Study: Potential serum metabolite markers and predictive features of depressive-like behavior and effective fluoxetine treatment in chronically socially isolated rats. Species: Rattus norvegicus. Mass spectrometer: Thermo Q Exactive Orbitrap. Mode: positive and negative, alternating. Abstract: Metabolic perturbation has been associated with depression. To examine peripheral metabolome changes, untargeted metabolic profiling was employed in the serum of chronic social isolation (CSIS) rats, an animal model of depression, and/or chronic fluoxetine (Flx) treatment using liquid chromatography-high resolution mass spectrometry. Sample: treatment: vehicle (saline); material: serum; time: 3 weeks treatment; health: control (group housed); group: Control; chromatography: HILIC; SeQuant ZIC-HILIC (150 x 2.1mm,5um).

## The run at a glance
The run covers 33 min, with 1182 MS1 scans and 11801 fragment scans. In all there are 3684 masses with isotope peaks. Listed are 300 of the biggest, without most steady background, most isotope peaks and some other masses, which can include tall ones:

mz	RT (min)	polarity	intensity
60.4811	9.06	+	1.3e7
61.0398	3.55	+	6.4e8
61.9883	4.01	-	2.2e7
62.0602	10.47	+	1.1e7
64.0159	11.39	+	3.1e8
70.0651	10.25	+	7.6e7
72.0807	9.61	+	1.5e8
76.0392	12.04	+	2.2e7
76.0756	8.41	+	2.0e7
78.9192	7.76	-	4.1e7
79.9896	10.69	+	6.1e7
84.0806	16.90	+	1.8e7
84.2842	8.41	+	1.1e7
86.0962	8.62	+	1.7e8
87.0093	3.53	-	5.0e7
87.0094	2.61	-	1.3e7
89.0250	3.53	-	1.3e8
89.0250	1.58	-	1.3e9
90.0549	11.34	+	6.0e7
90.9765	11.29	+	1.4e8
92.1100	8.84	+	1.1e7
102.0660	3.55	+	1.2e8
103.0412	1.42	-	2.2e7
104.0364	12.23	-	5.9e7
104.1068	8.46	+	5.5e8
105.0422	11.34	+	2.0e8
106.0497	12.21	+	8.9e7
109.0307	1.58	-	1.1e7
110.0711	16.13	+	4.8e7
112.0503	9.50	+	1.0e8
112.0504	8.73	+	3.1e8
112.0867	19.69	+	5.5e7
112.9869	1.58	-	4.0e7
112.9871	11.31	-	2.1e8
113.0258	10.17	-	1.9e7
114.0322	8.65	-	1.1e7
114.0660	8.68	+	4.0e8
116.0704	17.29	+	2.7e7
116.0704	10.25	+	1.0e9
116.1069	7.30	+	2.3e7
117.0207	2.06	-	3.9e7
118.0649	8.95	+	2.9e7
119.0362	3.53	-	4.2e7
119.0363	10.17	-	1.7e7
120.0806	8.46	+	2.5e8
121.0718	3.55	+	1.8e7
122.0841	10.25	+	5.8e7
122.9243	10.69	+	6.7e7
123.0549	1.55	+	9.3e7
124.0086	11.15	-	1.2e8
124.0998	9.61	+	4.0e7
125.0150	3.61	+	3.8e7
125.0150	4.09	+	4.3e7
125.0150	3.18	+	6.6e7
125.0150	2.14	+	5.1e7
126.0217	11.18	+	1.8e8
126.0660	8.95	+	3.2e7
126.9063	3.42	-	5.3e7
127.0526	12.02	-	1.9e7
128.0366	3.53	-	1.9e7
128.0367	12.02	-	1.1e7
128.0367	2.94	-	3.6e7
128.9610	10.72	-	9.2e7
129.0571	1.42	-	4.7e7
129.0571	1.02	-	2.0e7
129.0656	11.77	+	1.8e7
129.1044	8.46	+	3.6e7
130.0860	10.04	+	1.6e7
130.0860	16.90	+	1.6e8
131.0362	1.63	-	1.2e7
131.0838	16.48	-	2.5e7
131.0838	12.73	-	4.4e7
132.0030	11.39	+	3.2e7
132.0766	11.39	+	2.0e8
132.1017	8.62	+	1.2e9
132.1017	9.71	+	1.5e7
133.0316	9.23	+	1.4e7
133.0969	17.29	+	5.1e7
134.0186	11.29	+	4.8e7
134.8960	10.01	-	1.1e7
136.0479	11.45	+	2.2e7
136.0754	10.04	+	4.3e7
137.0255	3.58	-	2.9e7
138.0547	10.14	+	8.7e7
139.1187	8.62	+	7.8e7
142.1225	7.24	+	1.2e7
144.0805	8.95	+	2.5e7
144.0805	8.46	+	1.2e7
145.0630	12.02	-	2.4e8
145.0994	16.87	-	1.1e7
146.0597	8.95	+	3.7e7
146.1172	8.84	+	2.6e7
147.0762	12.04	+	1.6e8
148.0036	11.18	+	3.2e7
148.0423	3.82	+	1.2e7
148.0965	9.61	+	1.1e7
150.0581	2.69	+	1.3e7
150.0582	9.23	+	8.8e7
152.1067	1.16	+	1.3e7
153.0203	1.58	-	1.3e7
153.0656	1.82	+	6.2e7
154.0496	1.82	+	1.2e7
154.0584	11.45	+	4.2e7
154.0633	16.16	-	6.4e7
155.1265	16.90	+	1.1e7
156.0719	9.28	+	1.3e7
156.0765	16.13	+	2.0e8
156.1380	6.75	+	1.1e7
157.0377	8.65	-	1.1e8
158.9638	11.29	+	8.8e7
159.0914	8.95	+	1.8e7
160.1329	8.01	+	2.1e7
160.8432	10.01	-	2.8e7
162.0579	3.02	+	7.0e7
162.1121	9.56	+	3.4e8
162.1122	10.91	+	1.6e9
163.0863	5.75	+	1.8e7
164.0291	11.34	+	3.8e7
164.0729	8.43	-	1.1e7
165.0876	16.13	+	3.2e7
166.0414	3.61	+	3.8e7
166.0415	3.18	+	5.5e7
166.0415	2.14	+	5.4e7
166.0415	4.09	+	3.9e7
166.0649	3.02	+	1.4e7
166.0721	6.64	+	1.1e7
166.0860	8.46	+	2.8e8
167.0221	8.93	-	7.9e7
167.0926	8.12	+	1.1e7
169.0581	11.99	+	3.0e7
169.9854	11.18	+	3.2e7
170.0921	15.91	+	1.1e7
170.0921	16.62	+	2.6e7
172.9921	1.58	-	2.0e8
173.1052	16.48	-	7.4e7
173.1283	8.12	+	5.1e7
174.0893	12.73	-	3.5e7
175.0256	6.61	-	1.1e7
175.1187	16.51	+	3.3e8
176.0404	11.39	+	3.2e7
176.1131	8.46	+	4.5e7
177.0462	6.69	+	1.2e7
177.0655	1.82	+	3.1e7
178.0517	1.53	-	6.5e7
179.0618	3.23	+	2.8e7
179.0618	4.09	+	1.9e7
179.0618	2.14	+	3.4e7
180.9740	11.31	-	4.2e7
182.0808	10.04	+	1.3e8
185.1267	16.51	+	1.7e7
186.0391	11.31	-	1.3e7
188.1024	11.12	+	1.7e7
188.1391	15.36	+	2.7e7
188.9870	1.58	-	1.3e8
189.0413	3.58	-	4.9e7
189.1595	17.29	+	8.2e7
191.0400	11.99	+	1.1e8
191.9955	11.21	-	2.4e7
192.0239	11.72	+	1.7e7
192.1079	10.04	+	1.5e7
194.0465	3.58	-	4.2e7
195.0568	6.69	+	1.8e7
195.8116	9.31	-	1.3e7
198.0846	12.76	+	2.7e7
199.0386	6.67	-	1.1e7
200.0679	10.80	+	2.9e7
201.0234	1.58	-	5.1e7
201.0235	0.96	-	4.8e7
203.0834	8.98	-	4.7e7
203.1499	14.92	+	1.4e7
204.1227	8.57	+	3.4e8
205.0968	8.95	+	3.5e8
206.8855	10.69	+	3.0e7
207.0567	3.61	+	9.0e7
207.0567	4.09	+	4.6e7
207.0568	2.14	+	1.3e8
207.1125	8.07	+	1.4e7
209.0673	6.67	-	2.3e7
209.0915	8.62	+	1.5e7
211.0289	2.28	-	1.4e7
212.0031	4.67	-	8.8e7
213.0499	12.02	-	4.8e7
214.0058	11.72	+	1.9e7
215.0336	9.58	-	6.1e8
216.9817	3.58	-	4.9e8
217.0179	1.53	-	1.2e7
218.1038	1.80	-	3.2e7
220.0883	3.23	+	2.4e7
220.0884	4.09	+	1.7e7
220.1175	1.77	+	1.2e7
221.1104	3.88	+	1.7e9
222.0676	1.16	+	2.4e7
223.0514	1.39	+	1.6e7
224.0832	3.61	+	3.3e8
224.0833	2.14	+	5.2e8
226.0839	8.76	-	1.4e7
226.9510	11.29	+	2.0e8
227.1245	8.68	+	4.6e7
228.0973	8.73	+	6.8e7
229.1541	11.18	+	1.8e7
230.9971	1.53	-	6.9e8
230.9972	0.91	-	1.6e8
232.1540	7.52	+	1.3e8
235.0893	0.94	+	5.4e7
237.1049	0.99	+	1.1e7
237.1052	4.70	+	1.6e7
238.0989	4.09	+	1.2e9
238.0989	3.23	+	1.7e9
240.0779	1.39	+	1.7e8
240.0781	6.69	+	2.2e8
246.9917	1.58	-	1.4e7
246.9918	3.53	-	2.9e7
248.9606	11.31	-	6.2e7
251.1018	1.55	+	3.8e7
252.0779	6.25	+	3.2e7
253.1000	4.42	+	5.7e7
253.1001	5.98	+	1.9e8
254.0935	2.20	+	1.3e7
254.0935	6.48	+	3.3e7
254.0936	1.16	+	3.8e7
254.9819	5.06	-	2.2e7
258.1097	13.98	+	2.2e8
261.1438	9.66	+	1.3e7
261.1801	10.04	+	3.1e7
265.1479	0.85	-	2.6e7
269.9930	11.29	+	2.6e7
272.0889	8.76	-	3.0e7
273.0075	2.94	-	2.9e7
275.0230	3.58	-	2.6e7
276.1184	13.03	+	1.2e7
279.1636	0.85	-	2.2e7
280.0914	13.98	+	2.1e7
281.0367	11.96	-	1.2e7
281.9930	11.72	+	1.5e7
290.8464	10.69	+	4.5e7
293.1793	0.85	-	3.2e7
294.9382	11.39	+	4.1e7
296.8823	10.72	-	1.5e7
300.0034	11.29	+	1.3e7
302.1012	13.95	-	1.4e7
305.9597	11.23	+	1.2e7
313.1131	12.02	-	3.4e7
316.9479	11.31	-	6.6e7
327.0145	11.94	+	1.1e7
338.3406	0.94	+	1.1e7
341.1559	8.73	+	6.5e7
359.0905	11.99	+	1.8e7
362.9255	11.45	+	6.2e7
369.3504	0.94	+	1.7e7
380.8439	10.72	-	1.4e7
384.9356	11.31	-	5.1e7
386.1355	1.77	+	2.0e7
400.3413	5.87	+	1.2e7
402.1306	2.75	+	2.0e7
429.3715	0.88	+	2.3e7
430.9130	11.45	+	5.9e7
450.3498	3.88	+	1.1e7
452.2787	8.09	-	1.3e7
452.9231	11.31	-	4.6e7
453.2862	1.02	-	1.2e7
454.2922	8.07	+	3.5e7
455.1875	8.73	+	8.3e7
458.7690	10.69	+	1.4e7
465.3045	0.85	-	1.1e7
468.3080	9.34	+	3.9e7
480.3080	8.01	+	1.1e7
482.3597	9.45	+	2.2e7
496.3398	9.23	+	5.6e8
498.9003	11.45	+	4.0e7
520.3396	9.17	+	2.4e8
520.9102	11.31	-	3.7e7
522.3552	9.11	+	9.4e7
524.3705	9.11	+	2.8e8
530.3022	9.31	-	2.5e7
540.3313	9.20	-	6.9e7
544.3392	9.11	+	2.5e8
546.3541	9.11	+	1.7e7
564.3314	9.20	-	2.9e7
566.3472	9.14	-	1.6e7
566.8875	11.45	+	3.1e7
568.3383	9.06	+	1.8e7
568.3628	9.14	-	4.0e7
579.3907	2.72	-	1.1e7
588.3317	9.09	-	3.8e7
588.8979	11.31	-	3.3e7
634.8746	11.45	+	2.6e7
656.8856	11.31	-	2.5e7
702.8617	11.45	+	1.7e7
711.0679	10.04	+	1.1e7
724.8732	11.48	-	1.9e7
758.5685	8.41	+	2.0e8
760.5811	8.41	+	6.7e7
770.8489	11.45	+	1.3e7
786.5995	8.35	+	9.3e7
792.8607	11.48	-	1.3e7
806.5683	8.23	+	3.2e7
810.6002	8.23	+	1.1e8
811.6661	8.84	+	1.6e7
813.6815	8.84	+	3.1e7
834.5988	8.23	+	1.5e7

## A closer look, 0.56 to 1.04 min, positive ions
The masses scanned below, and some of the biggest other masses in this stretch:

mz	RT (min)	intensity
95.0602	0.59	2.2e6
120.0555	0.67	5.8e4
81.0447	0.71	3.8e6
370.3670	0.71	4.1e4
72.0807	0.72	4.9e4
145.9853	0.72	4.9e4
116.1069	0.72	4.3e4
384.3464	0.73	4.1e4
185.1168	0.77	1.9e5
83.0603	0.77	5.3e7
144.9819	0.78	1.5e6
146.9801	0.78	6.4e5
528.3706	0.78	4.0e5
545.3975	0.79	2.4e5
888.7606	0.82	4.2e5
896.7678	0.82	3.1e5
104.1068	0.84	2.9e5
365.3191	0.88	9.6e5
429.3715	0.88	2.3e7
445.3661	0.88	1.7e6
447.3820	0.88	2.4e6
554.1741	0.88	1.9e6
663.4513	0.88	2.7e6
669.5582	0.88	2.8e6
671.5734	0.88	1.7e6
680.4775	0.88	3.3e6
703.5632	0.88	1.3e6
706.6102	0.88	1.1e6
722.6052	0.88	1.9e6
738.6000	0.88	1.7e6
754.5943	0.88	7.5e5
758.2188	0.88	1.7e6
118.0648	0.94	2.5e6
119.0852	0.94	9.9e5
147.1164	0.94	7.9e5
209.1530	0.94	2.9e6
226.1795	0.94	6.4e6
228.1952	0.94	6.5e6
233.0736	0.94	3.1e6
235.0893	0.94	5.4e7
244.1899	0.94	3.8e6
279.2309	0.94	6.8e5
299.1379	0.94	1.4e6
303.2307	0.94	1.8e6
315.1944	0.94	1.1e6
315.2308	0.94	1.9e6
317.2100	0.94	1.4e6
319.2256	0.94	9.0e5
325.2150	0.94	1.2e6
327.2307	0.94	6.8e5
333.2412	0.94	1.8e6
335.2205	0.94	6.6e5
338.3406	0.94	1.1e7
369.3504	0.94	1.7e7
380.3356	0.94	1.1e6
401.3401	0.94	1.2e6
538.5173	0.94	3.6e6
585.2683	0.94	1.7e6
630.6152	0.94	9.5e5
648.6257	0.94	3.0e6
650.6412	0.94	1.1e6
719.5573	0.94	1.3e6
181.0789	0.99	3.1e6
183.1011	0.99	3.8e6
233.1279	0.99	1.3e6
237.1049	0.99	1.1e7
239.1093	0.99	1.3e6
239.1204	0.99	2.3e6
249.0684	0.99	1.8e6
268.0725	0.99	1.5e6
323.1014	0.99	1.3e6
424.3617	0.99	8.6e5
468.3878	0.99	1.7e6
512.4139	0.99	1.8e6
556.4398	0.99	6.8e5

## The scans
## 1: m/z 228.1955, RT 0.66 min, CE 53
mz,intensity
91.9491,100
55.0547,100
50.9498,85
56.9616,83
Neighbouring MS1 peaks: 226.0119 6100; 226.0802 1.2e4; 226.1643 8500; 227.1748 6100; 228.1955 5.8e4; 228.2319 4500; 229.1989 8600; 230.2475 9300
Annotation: Ion formula probably C13H26NO2+. Some main peaks are unassigned, so the spectrum may be mixed.

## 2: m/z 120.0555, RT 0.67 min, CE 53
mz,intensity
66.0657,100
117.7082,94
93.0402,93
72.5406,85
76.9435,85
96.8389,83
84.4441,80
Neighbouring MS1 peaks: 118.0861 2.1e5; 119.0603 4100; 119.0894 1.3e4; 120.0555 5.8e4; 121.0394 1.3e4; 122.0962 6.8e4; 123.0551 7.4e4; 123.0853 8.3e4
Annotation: Ion formula probably C6H6N3+. Some main peaks are unassigned, so the spectrum may be mixed.

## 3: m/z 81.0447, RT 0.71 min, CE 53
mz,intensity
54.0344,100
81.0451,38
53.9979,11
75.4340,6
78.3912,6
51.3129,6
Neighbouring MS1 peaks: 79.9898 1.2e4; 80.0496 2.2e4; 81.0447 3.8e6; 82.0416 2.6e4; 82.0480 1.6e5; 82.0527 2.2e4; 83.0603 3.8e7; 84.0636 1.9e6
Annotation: Likely formula C4H4N2 ([M+H]+, ion C4H5N2+).
Candidates for C4H4N2 [M+H]+, with the chance of each: Pyrimidine, c1cncnc1 29%; Pyridazine, c1ccnnc1 7%; Pyrazine, c1cnccn1 7%; not listed 57%
Peak assignments: m/z 54.0344 C3H4N+ loss of HCN; m/z 81.0451 C4H5N2+ (precursor)

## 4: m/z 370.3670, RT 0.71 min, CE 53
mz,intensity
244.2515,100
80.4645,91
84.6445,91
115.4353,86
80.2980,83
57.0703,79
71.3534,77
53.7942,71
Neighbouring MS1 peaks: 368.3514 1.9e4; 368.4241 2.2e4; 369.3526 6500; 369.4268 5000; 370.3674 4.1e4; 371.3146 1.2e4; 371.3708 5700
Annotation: Ion formula probably C23H48NO2+. This scan alone may not settle the call. Some main peaks are unassigned, so the spectrum may be mixed.

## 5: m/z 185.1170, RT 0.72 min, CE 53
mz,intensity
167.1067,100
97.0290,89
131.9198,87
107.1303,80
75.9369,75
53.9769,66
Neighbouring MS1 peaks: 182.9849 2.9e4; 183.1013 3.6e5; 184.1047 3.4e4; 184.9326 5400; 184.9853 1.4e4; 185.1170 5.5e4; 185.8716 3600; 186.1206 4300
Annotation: Ion formula probably C10H17O3+. Some main peaks are unassigned, so the spectrum may be mixed.

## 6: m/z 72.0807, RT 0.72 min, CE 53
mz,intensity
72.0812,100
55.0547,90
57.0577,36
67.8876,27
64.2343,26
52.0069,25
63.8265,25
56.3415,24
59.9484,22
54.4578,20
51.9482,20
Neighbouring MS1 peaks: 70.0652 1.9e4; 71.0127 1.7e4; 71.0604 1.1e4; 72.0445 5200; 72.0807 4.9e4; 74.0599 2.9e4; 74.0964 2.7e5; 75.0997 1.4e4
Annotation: Ion formula C4H10N+; adduct and structure open. This scan alone may not settle the call.

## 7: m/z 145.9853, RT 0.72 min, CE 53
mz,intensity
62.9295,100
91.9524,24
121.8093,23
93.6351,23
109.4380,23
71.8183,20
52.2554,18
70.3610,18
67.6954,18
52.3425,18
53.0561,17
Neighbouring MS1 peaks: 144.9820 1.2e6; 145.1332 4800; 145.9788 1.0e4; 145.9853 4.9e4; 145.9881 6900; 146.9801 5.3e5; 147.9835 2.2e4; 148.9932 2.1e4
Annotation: Reads as inorganic or metal-containing ion. This scan alone may not settle the call.

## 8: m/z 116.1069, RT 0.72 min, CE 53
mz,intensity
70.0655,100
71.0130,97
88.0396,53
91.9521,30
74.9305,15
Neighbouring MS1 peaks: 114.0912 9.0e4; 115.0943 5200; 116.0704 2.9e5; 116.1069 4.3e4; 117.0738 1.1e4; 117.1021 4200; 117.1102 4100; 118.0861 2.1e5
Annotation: Ion formula C6H14NO+; adduct and structure open. Some main peaks are unassigned, so the spectrum may be mixed. The spectrum may be mixed.

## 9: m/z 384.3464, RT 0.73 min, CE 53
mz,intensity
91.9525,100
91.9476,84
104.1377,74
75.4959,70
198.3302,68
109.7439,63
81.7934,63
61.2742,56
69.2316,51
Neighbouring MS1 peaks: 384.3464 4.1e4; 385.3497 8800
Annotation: Ion formula probably C23H46NO3+. Some main peaks are unassigned, so the spectrum may be mixed.

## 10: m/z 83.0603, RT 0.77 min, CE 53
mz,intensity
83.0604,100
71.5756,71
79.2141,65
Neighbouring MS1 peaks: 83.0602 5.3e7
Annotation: Ion formula C4H7N2+; adduct and structure open. This scan alone may not settle the call. Some main peaks are unassigned, so the spectrum may be mixed.

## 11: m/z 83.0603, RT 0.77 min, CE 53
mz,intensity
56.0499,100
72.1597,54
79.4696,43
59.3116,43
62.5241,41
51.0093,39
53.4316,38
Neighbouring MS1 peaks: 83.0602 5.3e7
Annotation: Ion formula C4H7N2+; adduct and structure open. This scan alone may not settle the call. Some main peaks are unassigned, so the spectrum may be mixed.

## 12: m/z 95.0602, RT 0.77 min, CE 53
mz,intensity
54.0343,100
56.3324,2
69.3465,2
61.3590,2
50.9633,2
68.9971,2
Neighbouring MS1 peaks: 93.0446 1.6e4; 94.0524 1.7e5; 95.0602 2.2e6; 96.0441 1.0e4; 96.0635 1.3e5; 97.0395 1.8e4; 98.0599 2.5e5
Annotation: Ion formula C5H7N2+; adduct and structure open.
Peak assignments: m/z 54.0343 C3H4N+ loss of C2H3N

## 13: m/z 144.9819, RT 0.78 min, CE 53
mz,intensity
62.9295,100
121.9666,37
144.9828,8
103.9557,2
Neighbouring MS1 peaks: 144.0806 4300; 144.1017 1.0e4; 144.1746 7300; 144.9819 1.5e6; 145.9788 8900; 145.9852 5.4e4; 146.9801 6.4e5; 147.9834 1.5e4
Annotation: Reads as inorganic or metal-containing ion.

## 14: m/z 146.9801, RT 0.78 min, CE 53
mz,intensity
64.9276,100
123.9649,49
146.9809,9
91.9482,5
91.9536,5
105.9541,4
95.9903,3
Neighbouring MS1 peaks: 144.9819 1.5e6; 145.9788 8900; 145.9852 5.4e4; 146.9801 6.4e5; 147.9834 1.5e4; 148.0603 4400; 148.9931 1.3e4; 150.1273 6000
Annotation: Reads as inorganic or metal-containing ion.

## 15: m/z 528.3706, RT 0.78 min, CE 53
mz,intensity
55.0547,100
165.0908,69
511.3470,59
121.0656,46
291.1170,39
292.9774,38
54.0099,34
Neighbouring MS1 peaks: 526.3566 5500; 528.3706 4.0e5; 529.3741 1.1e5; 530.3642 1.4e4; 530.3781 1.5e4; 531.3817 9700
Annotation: Ion formula probably C29H54NO5S+.
Peak assignments: m/z 55.0547 C4H7+; m/z 121.0656 C8H9O+; m/z 165.0908 C10H13O2+; m/z 511.3470 C29H51O5S+ loss of NH3

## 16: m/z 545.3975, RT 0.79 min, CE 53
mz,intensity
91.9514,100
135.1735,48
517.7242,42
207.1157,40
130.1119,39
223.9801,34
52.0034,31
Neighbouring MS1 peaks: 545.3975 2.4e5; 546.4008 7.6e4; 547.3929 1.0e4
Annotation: Ion formula probably C29H57N2O5S+. This ion alone may not settle the call. Some main peaks are unassigned, so the spectrum may be mixed.

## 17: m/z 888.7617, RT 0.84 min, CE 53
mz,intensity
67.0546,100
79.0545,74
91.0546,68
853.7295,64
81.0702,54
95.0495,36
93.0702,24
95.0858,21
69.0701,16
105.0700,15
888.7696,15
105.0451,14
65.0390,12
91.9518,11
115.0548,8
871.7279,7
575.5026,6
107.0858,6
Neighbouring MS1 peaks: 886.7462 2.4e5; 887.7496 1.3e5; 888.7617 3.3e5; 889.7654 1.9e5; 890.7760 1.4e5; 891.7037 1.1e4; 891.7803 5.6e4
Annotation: Ion formula probably C55H102NO7+. This spectrum alone may not be enough to confirm it.
Peak assignments: m/z 65.0390 C5H5+; m/z 67.0546 C5H7+; m/z 69.0701 C5H9+; m/z 79.0545 C6H7+; m/z 81.0702 C6H9+; m/z 91.0546 C7H7+; m/z 93.0702 C7H9+; m/z 95.0495 C6H7O+; m/z 95.0858 C7H11+; m/z 105.0700 C8H9+; m/z 107.0858 C8H11+; m/z 115.0548 C9H7+; m/z 853.7295 C55H97O6+ loss of H2O + NH3; m/z 888.7696 C55H102NO7+ (precursor)

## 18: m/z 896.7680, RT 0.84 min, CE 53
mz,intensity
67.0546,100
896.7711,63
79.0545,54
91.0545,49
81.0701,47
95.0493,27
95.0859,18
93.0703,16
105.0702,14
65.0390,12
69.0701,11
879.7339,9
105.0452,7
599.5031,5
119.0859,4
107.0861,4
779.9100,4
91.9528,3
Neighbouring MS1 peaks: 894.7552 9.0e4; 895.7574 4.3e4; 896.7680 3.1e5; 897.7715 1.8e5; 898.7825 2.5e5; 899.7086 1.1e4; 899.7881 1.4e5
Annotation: Likely formula C57H98O6 ([M+NH4]+, ion C57H102NO6+).
Peak assignments: m/z 65.0390 C5H5+; m/z 67.0546 C5H7+; m/z 69.0701 C5H9+; m/z 79.0545 C6H7+; m/z 81.0701 C6H9+; m/z 91.0545 C7H7+; m/z 93.0703 C7H9+; m/z 95.0493 C6H7O+; m/z 95.0859 C7H11+; m/z 105.0702 C8H9+; m/z 119.0859 C9H11+; m/z 599.5031 C39H67O4+; m/z 896.7711 C57H102NO6+ (precursor)

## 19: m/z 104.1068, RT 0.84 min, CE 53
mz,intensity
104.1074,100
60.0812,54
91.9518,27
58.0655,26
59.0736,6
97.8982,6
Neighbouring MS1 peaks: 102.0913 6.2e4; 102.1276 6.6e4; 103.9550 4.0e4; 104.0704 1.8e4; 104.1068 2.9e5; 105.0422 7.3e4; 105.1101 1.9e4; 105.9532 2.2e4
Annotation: Ion formula C5H14NO+; adduct and structure open. Class: Organonitrogen compounds.
Peak assignments: m/z 58.0655 C3H8N+ loss of C2H6O; m/z 60.0812 C3H10N+ loss of C2H4O; m/z 104.1074 C5H14NO+ (precursor)

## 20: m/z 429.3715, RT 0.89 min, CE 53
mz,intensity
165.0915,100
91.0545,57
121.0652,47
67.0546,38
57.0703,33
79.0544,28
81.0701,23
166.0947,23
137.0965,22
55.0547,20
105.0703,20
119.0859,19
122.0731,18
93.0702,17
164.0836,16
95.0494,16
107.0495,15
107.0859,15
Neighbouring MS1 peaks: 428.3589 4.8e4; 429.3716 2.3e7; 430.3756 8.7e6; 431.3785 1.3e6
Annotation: Ion formula probably C29H49O2+.
Peak assignments: m/z 55.0547 C4H7+; m/z 57.0703 C4H9+; m/z 67.0546 C5H7+; m/z 79.0544 C6H7+; m/z 81.0701 C6H9+; m/z 91.0545 C7H7+; m/z 93.0702 C7H9+; m/z 95.0494 C6H7O+; m/z 105.0703 C8H9+; m/z 107.0495 C7H7O+; m/z 107.0859 C8H11+; m/z 119.0859 C9H11+; m/z 121.0652 C8H9O+; m/z 122.0731 C8H10O+•; m/z 137.0965 C9H13O+; m/z 164.0836 C10H12O2+•; m/z 165.0915 C10H13O2+

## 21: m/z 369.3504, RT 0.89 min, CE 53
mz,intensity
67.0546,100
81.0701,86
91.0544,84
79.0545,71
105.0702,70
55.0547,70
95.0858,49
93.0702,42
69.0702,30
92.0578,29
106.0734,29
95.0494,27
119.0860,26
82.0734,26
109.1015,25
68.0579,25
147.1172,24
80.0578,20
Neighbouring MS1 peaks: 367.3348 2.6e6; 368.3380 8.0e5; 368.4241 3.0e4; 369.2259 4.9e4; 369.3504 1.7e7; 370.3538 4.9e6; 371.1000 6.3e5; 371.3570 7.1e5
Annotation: Ion formula C27H45+; adduct and structure open.
Peak assignments: m/z 55.0547 C4H7+; m/z 67.0546 C5H7+; m/z 69.0702 C5H9+; m/z 79.0545 C6H7+; m/z 81.0701 C6H9+; m/z 91.0544 C7H7+; m/z 93.0702 C7H9+; m/z 95.0858 C7H11+; m/z 105.0702 C8H9+; m/z 109.1015 C8H13+; m/z 119.0860 C9H11+; m/z 147.1172 C11H15+

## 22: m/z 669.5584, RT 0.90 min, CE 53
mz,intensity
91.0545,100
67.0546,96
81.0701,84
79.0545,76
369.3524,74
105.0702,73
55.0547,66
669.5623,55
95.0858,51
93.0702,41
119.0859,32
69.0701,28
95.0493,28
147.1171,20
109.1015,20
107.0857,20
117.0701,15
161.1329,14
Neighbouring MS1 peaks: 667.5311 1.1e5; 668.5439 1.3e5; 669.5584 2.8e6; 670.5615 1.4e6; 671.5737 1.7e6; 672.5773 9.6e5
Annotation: Ion formula probably C47H73O2+.
Candidates for C47H72O2 [M+H]+, with the chance of each: CC(C=CC1=C(C)CCCC1(C)C)=CC=CC(C)=CC(=O)OC1CCC2(C)C(=CCC3C4CC(C(C)CCCC(C)C)CC4(C)CCC32)C1 39%; CC(C=CC1=C(C)CCCC1(C)C)=CC=CC(C)=CC(=O)OC1CCC2(C)C(=CCC3C2CCC2(C)C(C(C)CCCC(C)C)CCC32)C1 5%; not listed 56%
Peak assignments: m/z 55.0547 C4H7+; m/z 67.0546 C5H7+; m/z 69.0701 C5H9+; m/z 79.0545 C6H7+; m/z 81.0701 C6H9+; m/z 91.0545 C7H7+; m/z 93.0702 C7H9+; m/z 95.0493 C6H7O+; m/z 95.0858 C7H11+; m/z 105.0702 C8H9+; m/z 107.0857 C8H11+; m/z 109.1015 C8H13+; m/z 117.0701 C9H9+; m/z 119.0859 C9H11+; m/z 147.1171 C11H15+; m/z 161.1329 C12H17+; m/z 369.3524 C27H45+; m/z 669.5623 C47H73O2+ (precursor)

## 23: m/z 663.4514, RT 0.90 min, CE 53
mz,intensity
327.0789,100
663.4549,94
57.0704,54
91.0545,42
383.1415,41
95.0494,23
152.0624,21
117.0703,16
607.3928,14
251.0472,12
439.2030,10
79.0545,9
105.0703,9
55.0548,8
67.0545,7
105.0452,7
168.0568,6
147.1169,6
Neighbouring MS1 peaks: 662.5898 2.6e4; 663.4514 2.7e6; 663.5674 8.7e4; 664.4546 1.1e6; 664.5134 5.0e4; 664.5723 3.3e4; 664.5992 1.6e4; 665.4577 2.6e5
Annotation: Likely formula C42H63O4P ([M+H]+, ion C42H64O4P+). Class: Organic phosphoric acids and derivatives.
Candidates for C42H63O4P [M+H]+, with the chance of each: Tris(2,4-di-tert-butylphenyl)phosphate, CC(C)(C)c1ccc(OP(=O)(Oc2ccc(C(C)(C)C)cc2C(C)(C)C)Oc2ccc(C(C)(C)C)cc2C(C)(C)C)c(C(C)(C)C)c1 24%; tris(3,4-ditert-butylphenyl) phosphate, CC(C)(C)c1ccc(OP(=O)(Oc2ccc(C(C)(C)C)c(C(C)(C)C)c2)Oc2ccc(C(C)(C)C)c(C(C)(C)C)c2)cc1C(C)(C)C 4%; tris[4-(2,4,4-trimethylpentan-2-yl)phenyl] phosphate, CC(C)(C)CC(C)(C)c1ccc(OP(=O)(Oc2ccc(C(C)(C)CC(C)(C)C)cc2)Oc2ccc(C(C)(C)CC(C)(C)C)cc2)cc1 4%; tris[2-(2,4,4-trimethylpentan-2-yl)phenyl] phosphate, CC(C)(C)CC(C)(C)c1ccccc1OP(=O)(Oc1ccccc1C(C)(C)CC(C)(C)C)Oc1ccccc1C(C)(C)CC(C)(C)C 3%; not listed 65%
Peak assignments: m/z 55.0548 C4H7+; m/z 57.0704 C4H9+; m/z 67.0545 C5H7+; m/z 79.0545 C6H7+; m/z 91.0545 C7H7+; m/z 95.0494 C6H7O+; m/z 105.0703 C8H9+; m/z 117.0703 C9H9+; m/z 147.1169 C11H15+; m/z 152.0624 C12H8+•; m/z 251.0472 C12H12O4P+; m/z 327.0789 C18H16O4P+; m/z 383.1415 C22H24O4P+; m/z 439.2030 C26H32O4P+; m/z 607.3928 C38H56O4P+ loss of C4H8; m/z 663.4549 C42H64O4P+ (precursor)

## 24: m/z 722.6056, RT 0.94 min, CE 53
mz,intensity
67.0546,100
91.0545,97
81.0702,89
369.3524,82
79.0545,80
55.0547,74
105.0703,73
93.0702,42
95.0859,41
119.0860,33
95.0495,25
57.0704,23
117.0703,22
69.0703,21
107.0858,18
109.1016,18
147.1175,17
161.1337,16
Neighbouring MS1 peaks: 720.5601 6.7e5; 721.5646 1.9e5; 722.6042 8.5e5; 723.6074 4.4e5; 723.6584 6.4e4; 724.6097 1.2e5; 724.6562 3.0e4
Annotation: Tentative formulas, best first: C47H80NO4+ 0.60; C40H85NO7P+ 0.31. Top candidate: [M+NH4]+ of C47H76O4. If C47H80NO4+: assigned ions: 369.3524 C27H45+, 161.1337 C12H17+, 147.1175 C11H15+, 119.0860 C9H11+, 117.0703 C9H9+, 109.1016 C8H13+, 107.0858 C8H11+, 105.0703 C8H9+, 95.0859 C7H11+, 95.0495 C6H7O+, 93.0702 C7H9+, 91.0545 C7H7+, 81.0702 C6H9+, 79.0545 C6H7+, 69.0703 C5H9+, 67.0546 C5H7+, 57.0704 C4H9+, 55.0547 C4H7+.

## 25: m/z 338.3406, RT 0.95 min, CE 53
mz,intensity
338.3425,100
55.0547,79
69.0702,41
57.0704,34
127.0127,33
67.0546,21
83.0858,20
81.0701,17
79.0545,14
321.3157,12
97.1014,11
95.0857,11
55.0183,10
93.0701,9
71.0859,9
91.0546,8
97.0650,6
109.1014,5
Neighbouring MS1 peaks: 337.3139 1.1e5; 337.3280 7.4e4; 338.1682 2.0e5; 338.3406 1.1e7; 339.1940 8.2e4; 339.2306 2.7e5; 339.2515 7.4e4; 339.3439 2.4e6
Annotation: Ion formula probably C22H44NO+.
Peak assignments: m/z 55.0183 C3H3O+; m/z 55.0547 C4H7+; m/z 57.0704 C4H9+; m/z 67.0546 C5H7+; m/z 69.0702 C5H9+; m/z 71.0859 C5H11+; m/z 79.0545 C6H7+; m/z 81.0701 C6H9+; m/z 83.0858 C6H11+; m/z 91.0546 C7H7+; m/z 93.0701 C7H9+; m/z 95.0857 C7H11+; m/z 97.0650 C6H9O+; m/z 97.1014 C7H13+; m/z 109.1014 C8H13+; m/z 321.3157 C22H41O+ loss of NH3; m/z 338.3425 C22H44NO+ (precursor)

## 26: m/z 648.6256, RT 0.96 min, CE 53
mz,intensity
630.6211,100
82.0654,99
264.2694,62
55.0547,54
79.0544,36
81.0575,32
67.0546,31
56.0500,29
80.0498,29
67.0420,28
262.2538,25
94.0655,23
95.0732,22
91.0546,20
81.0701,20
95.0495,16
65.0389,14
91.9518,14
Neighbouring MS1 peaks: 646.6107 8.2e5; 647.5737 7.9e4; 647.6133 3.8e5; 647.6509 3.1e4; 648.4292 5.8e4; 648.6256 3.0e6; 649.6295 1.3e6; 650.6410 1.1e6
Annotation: Tentatively the lipid Cer 42:2;O2 (C42H81NO3, [M+H]+).
Peak assignments: m/z 55.0547 C4H7+; m/z 56.0500 C3H6N+; m/z 65.0389 C5H5+; m/z 67.0546 C5H7+; m/z 79.0544 C6H7+; m/z 80.0498 C5H6N+; m/z 81.0701 C6H9+; m/z 82.0654 C5H8N+; m/z 91.0546 C7H7+; m/z 94.0655 C6H8N+; m/z 95.0495 C6H7O+; m/z 262.2538 C18H32N+; m/z 264.2694 C18H34N+; m/z 630.6211 C42H80NO2+ loss of H2O

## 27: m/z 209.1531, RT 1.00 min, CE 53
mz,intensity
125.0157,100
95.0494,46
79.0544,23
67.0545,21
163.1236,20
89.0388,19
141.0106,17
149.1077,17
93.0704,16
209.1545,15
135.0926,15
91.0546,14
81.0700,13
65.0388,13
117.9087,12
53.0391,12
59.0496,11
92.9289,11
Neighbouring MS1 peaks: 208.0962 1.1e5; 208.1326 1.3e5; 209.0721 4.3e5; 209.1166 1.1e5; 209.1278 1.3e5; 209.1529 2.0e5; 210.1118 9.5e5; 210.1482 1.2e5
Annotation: Ion formula probably C13H21O2+. The spectrum may be mixed.

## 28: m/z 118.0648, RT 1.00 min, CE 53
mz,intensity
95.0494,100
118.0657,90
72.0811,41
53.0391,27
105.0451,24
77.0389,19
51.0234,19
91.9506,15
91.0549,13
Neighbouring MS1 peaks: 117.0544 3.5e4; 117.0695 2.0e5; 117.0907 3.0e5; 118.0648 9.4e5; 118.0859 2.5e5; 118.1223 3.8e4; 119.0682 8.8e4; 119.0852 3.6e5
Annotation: Ion formula C8H8N+; adduct and structure open.

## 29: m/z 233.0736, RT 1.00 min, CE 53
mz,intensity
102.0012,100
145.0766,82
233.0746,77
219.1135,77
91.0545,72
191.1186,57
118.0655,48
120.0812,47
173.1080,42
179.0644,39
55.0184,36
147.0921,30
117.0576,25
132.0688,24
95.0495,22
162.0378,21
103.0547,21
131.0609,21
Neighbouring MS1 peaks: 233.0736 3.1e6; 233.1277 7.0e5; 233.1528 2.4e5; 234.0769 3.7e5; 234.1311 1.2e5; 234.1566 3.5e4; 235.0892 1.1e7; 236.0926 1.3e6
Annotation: Ion formula probably C12H13N2OS+. This ion alone may not settle the call.
Peak assignments: m/z 55.0184 C3H3O+; m/z 91.0545 C7H7+; m/z 95.0495 C6H7O+; m/z 102.0012 C3H4NOS+; m/z 103.0547 C8H7+; m/z 117.0576 C8H7N+•; m/z 118.0655 C8H8N+; m/z 120.0812 C8H10N+; m/z 131.0609 C8H7N2+; m/z 132.0688 C8H8N2+•; m/z 145.0766 C9H9N2+ loss of C3H4OS; m/z 147.0921 C9H11N2+ loss of C3H2OS; m/z 162.0378 C9H8NS+ loss of C3H5NO; m/z 173.1080 C11H13N2+ loss of COS; m/z 179.0644 C9H11N2S+ loss of C3H2O; m/z 233.0746 C12H13N2OS+ (precursor)

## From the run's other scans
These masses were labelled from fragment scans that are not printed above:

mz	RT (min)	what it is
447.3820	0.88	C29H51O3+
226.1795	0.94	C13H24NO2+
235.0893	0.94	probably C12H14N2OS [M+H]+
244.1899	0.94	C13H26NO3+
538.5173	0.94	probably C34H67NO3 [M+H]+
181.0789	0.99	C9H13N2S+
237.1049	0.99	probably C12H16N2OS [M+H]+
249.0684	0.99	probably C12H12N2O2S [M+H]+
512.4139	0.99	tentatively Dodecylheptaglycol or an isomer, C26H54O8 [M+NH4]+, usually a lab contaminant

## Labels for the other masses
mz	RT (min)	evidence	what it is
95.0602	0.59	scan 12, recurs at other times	C5H7N2+ (perhaps background, or a peak's tail)
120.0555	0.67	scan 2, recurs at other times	tentatively C6H6N3+ (the spectrum may be mixed) (perhaps background, or a peak's tail)
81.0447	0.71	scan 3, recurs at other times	probably C4H4N2 [M+H]+ (perhaps background, or a peak's tail)
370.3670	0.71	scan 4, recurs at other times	tentatively C23H48NO2+ (the spectrum may be mixed) (perhaps background, or a peak's tail)
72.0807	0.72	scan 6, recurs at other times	probably C4H10N+ (perhaps background, or a peak's tail)
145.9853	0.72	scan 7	probably an inorganic or metal-containing ion
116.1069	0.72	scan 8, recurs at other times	probably C6H14NO+ (the spectrum may be mixed) (perhaps background, or a peak's tail)
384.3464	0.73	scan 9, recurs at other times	tentatively C23H46NO3+ (the spectrum may be mixed) (perhaps background, or a peak's tail)
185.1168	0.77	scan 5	tentatively C10H17O3+ (the spectrum may be mixed)
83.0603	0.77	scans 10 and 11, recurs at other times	probably C4H7N2+ (the spectrum may be mixed) (perhaps background, or a peak's tail)
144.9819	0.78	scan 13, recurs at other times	probably an inorganic or metal-containing ion (perhaps background, or a peak's tail)
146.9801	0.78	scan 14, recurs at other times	probably an inorganic or metal-containing ion (perhaps background, or a peak's tail)
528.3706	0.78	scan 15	tentatively C29H54NO5S+
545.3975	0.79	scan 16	tentatively C29H57N2O5S+ (the spectrum may be mixed)
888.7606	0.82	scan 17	tentatively C55H102NO7+
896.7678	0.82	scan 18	probably C57H98O6 [M+NH4]+
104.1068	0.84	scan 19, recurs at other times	C5H14NO+ (perhaps background, or a peak's tail)
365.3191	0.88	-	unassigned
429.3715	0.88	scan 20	tentatively C29H49O2+
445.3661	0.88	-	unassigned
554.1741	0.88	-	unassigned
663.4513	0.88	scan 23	probably C42H63O4P [M+H]+
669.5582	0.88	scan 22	tentatively C47H73O2+
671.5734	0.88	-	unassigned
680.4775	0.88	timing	probably [M+NH4]+ of the molecule that gives 663.4513 (C42H63O4P)
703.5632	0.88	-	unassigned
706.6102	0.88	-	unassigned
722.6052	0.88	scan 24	unassigned
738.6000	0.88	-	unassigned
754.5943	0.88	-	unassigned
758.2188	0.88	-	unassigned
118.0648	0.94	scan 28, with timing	C8H8N+, probably an in-source fragment of the molecule that gives 233.0736 (tentatively C12H13N2OS+)
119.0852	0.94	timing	probably an in-source fragment of the molecule that gives 369.3504 (C27H45+)
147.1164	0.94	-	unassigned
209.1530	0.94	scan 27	tentatively C13H21O2+ (the spectrum may be mixed)
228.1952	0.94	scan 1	tentatively C13H26NO2+ (the spectrum may be mixed)
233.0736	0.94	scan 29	tentatively C12H13N2OS+
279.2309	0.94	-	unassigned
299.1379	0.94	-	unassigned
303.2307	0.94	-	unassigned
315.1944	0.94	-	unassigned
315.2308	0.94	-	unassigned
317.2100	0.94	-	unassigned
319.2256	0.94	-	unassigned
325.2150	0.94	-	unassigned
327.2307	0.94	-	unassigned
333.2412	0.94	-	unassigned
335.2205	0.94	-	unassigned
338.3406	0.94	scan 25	tentatively C22H44NO+
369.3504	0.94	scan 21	C27H45+
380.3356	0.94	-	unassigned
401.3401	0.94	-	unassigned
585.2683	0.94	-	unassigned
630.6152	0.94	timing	probably [M+H-H2O]+ of the molecule that gives 648.6257 (tentatively Cer 42:2;O2)
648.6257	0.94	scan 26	tentatively Cer 42:2;O2, C42H81NO3 [M+H]+
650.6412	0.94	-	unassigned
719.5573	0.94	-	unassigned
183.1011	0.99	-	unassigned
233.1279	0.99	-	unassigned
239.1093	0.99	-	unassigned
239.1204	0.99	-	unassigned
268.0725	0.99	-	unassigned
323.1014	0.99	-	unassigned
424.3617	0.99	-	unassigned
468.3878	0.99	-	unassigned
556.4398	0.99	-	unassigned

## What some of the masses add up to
- At 0.88 min, 2 masses probably come from one molecule, C42H63O4P: 663.4513 [M+H]+ and 680.4775 [M+NH4]+.
- At 0.94 min, 2 masses probably come from one molecule, tentatively Cer 42:2;O2 (C42H81NO3): 648.6257 [M+H]+ and 630.6152 [M+H-H2O]+.